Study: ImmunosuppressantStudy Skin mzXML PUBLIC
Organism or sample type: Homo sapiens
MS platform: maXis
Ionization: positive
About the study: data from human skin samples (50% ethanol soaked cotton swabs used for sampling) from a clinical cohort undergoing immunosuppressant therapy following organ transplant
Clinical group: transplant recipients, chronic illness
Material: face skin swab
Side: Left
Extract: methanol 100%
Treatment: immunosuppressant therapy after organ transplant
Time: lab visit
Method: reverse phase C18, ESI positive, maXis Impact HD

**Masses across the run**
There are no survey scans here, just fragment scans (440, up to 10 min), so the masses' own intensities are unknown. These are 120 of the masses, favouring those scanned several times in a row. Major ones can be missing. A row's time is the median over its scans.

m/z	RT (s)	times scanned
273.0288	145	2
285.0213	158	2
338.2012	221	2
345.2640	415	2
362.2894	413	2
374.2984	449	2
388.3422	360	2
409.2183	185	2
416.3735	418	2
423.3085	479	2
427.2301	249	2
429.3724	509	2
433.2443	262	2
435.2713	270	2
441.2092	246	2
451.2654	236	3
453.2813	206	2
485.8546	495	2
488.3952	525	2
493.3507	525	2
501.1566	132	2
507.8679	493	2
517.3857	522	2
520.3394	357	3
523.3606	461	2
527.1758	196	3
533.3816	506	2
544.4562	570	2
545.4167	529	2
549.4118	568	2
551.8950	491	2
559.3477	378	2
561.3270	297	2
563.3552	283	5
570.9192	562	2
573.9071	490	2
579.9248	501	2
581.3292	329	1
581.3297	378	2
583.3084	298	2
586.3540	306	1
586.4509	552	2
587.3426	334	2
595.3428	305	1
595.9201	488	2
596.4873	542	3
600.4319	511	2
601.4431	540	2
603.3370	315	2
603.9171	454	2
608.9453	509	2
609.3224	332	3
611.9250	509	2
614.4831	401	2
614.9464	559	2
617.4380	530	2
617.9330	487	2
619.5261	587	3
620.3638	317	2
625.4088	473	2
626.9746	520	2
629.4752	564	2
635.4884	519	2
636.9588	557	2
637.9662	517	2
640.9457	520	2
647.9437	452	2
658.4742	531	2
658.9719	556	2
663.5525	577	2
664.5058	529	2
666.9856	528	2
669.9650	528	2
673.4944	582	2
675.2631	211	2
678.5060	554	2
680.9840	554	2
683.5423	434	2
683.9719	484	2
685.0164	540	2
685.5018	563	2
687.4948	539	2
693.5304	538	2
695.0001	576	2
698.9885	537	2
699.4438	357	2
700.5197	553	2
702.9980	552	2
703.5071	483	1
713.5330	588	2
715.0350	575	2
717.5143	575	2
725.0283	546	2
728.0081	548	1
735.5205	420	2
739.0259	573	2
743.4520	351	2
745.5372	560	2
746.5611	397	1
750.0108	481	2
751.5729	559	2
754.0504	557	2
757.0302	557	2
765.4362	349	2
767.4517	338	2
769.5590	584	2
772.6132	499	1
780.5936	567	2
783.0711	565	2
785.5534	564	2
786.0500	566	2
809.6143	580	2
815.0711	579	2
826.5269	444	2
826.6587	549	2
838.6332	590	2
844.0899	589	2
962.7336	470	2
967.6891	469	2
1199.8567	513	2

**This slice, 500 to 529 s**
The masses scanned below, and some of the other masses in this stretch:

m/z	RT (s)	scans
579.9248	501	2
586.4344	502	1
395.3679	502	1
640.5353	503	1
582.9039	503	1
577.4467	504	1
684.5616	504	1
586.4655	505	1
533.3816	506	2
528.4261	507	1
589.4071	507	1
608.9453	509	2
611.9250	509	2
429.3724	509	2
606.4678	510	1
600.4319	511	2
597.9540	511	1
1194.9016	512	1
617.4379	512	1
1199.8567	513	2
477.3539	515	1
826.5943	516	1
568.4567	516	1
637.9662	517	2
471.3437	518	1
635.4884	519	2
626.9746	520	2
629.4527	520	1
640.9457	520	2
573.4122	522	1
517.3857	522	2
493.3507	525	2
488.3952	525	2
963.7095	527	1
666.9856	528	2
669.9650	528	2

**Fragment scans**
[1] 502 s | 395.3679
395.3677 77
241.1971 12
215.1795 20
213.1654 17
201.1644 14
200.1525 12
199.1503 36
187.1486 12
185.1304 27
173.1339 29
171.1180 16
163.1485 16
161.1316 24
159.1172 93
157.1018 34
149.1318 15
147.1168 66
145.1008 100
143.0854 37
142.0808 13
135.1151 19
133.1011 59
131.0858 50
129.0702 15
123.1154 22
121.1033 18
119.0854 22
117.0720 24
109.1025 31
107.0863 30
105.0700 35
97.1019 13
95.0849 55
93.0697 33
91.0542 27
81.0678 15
Tentative composition C29H47+. (p = 0.88). Likely class: Steroids and steroid derivatives.
Ranked candidates:
Ikshusterol, CCC(CCC(C)C1CCC2C3C(O)C=C4CC(O)CCC4(C)C3CCC12C)C(C)C as [M+H-2H2O]+ (19%)
Stigmast-4-ene-3,6-diol, CCC(CCC(C)C1CCC2C3CC(O)C4=CC(O)CCC4(C)C3CCC12C)C(C)C as [M+H-2H2O]+ (4%)
CCC(CCC(C)C1CCC2C3C=CC4=CC=CCC4(C)C3CCC12C)C(C)C as [M+H]+ (4%)
not listed (73%)

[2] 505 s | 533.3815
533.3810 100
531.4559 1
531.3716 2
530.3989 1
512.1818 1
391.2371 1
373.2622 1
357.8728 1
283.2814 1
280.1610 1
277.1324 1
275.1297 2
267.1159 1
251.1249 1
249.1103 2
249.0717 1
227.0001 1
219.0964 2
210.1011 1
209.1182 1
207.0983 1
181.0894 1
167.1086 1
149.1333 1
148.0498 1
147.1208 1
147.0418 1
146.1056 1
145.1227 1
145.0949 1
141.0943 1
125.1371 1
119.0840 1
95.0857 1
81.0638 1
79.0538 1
Ion formula C30H54NaO6+; adduct and structure open. Another ion of the same compound would help confirm this.

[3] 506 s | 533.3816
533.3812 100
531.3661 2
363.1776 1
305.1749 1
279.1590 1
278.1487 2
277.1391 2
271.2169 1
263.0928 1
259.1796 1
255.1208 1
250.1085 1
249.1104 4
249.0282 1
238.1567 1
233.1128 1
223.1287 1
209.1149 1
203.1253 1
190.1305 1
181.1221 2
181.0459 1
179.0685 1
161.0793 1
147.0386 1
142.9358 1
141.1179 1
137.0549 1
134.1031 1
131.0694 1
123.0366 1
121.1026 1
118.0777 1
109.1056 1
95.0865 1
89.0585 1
Ion formula C30H54NaO6+; adduct and structure open. Another ion of the same compound would help confirm this.

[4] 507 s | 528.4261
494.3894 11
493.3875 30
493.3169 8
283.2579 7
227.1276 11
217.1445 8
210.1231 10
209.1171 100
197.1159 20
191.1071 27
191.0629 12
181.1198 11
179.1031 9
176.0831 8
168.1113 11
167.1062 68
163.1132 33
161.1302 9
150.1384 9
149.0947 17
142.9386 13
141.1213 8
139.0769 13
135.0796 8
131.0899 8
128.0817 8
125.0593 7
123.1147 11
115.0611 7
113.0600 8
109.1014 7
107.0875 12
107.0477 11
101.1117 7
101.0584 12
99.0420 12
Neutral losses: H2O + NH3 to 493.3875. Tentative composition C30H58NO6+. A better scan would help confirm this. (p = 0.74)

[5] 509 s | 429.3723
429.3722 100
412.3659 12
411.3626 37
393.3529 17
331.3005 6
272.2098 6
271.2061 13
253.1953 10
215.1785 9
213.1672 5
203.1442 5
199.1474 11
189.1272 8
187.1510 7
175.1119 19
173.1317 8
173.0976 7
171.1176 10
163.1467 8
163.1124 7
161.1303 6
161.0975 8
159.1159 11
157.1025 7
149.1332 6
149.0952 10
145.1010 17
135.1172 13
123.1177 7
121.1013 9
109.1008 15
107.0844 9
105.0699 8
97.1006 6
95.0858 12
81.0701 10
Neutral losses: H2O to 411.3626, 2 H2O to 393.3529. Likely formula C29H48O2 ([M+H]+, ion C29H49O2+). (p = 0.82). Likely class: Steroids and steroid derivatives.
Ranked candidates for C29H48O2 [M+H]+:
CCC(CCC(C)C1CCC2C3C(=O)C=C4CC(O)CCC4(C)C3CCC12C)C(C)C (22%)
Stigmastane-3,6-dione, CCC(CCC(C)C1CCC2C3CC(=O)C4CC(=O)CCC4(C)C3CCC12C)C(C)C (18%)
not listed (60%)

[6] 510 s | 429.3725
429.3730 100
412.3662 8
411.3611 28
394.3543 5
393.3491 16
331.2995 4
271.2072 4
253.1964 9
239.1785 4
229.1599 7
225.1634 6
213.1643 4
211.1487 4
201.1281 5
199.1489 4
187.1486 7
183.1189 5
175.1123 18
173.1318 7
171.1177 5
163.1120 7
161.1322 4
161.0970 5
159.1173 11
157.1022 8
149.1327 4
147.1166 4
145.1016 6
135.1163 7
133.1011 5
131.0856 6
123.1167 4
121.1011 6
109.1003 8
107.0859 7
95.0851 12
Neutral losses: H2O to 411.3611. [M+H]+ of C29H48O2; a weak lead is CCC(CCC(C)C1CCC2C3C(=O)C=C4CC(O)CCC4(C)C3CCC12C)C(C)C or something close to it. (p = 0.50). Likely class: Steroids and steroid derivatives.
Ranked candidates for C29H48O2 [M+H]+:
CCC(CCC(C)C1CCC2C3C(=O)C=C4CC(O)CCC4(C)C3CCC12C)C(C)C (24%)
6alpha-hydroxystigmast-4-en-3-one, CCC(CCC(C)C1CCC2C3CC(O)C4=CC(=O)CCC4(C)C3CCC12C)C(C)C (10%)
CCC(CCC(C)C1CCC2C3C(C=O)=C4CC(O)CCC4(C)C3CCC12C)C(C)C (5%)
not listed (61%)

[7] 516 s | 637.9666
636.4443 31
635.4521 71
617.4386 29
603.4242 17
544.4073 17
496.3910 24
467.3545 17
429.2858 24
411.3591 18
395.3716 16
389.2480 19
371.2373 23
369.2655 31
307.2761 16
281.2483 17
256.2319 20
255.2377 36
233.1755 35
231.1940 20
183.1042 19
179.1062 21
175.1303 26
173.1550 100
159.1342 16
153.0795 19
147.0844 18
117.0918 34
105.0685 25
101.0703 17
Low-mass fragments fit 117.0918 C6H13O2+, 101.0703 C4H9N2O+. Formula: undetermined. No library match.

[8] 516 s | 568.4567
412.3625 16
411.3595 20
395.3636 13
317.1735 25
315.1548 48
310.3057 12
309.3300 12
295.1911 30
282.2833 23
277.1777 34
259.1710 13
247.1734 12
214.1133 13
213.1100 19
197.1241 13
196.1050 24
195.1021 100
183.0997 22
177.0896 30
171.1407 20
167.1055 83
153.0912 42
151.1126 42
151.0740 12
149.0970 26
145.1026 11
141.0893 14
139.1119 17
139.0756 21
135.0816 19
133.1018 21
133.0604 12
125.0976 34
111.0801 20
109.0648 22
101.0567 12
Tentative composition C33H62NO6+. A better scan would help confirm this.

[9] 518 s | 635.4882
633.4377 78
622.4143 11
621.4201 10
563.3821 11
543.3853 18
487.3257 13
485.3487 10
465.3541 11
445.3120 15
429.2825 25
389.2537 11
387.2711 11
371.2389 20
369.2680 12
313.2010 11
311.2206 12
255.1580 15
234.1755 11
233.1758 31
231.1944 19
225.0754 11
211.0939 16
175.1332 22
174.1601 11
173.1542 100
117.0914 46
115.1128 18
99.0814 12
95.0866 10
Tentative composition C38H67O7+. A better scan would help confirm this. (p = 0.81)

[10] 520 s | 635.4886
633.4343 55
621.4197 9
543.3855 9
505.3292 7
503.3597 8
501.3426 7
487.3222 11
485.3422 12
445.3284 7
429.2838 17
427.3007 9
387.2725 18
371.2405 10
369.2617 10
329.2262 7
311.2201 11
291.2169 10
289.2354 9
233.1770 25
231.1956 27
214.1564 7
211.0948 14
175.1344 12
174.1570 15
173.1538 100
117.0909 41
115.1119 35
Tentative composition C38H67O7+. A better scan would help confirm this. (p = 0.84)

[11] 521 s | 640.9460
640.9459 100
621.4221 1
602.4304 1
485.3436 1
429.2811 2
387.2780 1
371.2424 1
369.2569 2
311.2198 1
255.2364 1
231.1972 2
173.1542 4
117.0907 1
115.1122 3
Low-mass fragments fit 173.1542 C10H21O2+, 115.1122 C7H15O+. Formula: undetermined. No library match.

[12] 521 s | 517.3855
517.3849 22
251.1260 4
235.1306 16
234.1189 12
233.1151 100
Assigned product ions: 235.1306 C12H20NaO3+, 233.1151 C12H18NaO3+. Likely formula C30H54O5 ([M+Na]+, ion C30H54NaO5+). (p = 0.88)

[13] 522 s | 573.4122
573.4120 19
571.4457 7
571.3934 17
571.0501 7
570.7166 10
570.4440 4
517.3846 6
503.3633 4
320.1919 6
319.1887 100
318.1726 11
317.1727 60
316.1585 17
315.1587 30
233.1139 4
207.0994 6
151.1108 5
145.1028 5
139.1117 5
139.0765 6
Likely formula C33H58O6 ([M+Na]+, ion C33H58NaO6+). A better scan would help confirm this. (p = 0.84)

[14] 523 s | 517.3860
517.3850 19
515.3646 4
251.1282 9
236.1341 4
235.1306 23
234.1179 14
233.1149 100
Peaks explained: 251.1282 C14H19O4+, 235.1306 C12H20NaO3+, 233.1149 C12H18NaO3+. Likely formula C30H54O5 ([M+Na]+, ion C30H54NaO5+). (p = 0.85)

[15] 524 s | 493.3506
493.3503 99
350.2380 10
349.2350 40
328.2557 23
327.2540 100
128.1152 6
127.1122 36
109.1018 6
Tentative composition C27H50NaO6+.

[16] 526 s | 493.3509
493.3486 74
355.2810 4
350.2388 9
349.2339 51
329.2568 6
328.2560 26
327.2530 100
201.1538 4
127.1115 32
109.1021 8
Assigned ions: 349.2339 C19H34NaO4+, 327.2530 C19H35O4+, 127.1115 C8H15O+. Tentative composition C27H50NaO6+.

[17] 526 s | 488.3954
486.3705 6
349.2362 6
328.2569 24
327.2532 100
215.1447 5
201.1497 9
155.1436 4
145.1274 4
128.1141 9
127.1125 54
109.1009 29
Assigned product ions: 327.2532 C19H35O4+, 127.1125 C8H15O+, 109.1009 C8H13+. Tentative composition C27H54NO6+.

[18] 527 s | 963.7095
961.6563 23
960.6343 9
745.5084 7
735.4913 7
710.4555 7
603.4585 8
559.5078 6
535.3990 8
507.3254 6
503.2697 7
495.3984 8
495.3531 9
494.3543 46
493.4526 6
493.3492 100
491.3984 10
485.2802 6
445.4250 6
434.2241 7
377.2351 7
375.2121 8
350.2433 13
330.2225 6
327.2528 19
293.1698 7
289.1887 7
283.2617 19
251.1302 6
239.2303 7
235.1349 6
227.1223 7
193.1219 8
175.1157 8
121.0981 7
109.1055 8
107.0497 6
Ion formula C54H100NaO12+; adduct and structure open. A better scan would help confirm this. (p = 0.97)

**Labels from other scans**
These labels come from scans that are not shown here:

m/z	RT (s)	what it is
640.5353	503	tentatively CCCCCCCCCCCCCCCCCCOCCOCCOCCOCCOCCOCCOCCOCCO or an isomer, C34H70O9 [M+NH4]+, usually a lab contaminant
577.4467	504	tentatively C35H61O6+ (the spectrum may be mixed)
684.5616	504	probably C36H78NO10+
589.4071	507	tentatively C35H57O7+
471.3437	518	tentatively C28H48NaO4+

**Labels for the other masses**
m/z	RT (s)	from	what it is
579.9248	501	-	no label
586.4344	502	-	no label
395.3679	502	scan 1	tentatively C29H47+
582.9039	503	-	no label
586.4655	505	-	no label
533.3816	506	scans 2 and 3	probably C30H54NaO6+
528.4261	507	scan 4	tentatively C30H58NO6+
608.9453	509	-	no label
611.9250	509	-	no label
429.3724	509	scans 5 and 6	tentatively CCC(CCC(C)C1CCC2C3C(=O)C=C4CC(O)CCC4(C)C3CCC12C)C(C)C or an isomer, C29H48O2 [M+H]+
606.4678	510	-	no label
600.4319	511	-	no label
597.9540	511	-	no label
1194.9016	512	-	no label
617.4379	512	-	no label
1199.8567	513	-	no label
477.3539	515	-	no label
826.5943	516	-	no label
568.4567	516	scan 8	tentatively C33H62NO6+
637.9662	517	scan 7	no label
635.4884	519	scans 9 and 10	tentatively C38H67O7+
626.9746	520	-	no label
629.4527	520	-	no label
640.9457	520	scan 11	no label
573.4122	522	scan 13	probably C33H58O6 [M+Na]+
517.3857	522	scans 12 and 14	probably C30H54O5 [M+Na]+
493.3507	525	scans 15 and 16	tentatively C27H50NaO6+
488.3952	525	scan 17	tentatively C27H54NO6+
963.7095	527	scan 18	probably C54H100NaO12+
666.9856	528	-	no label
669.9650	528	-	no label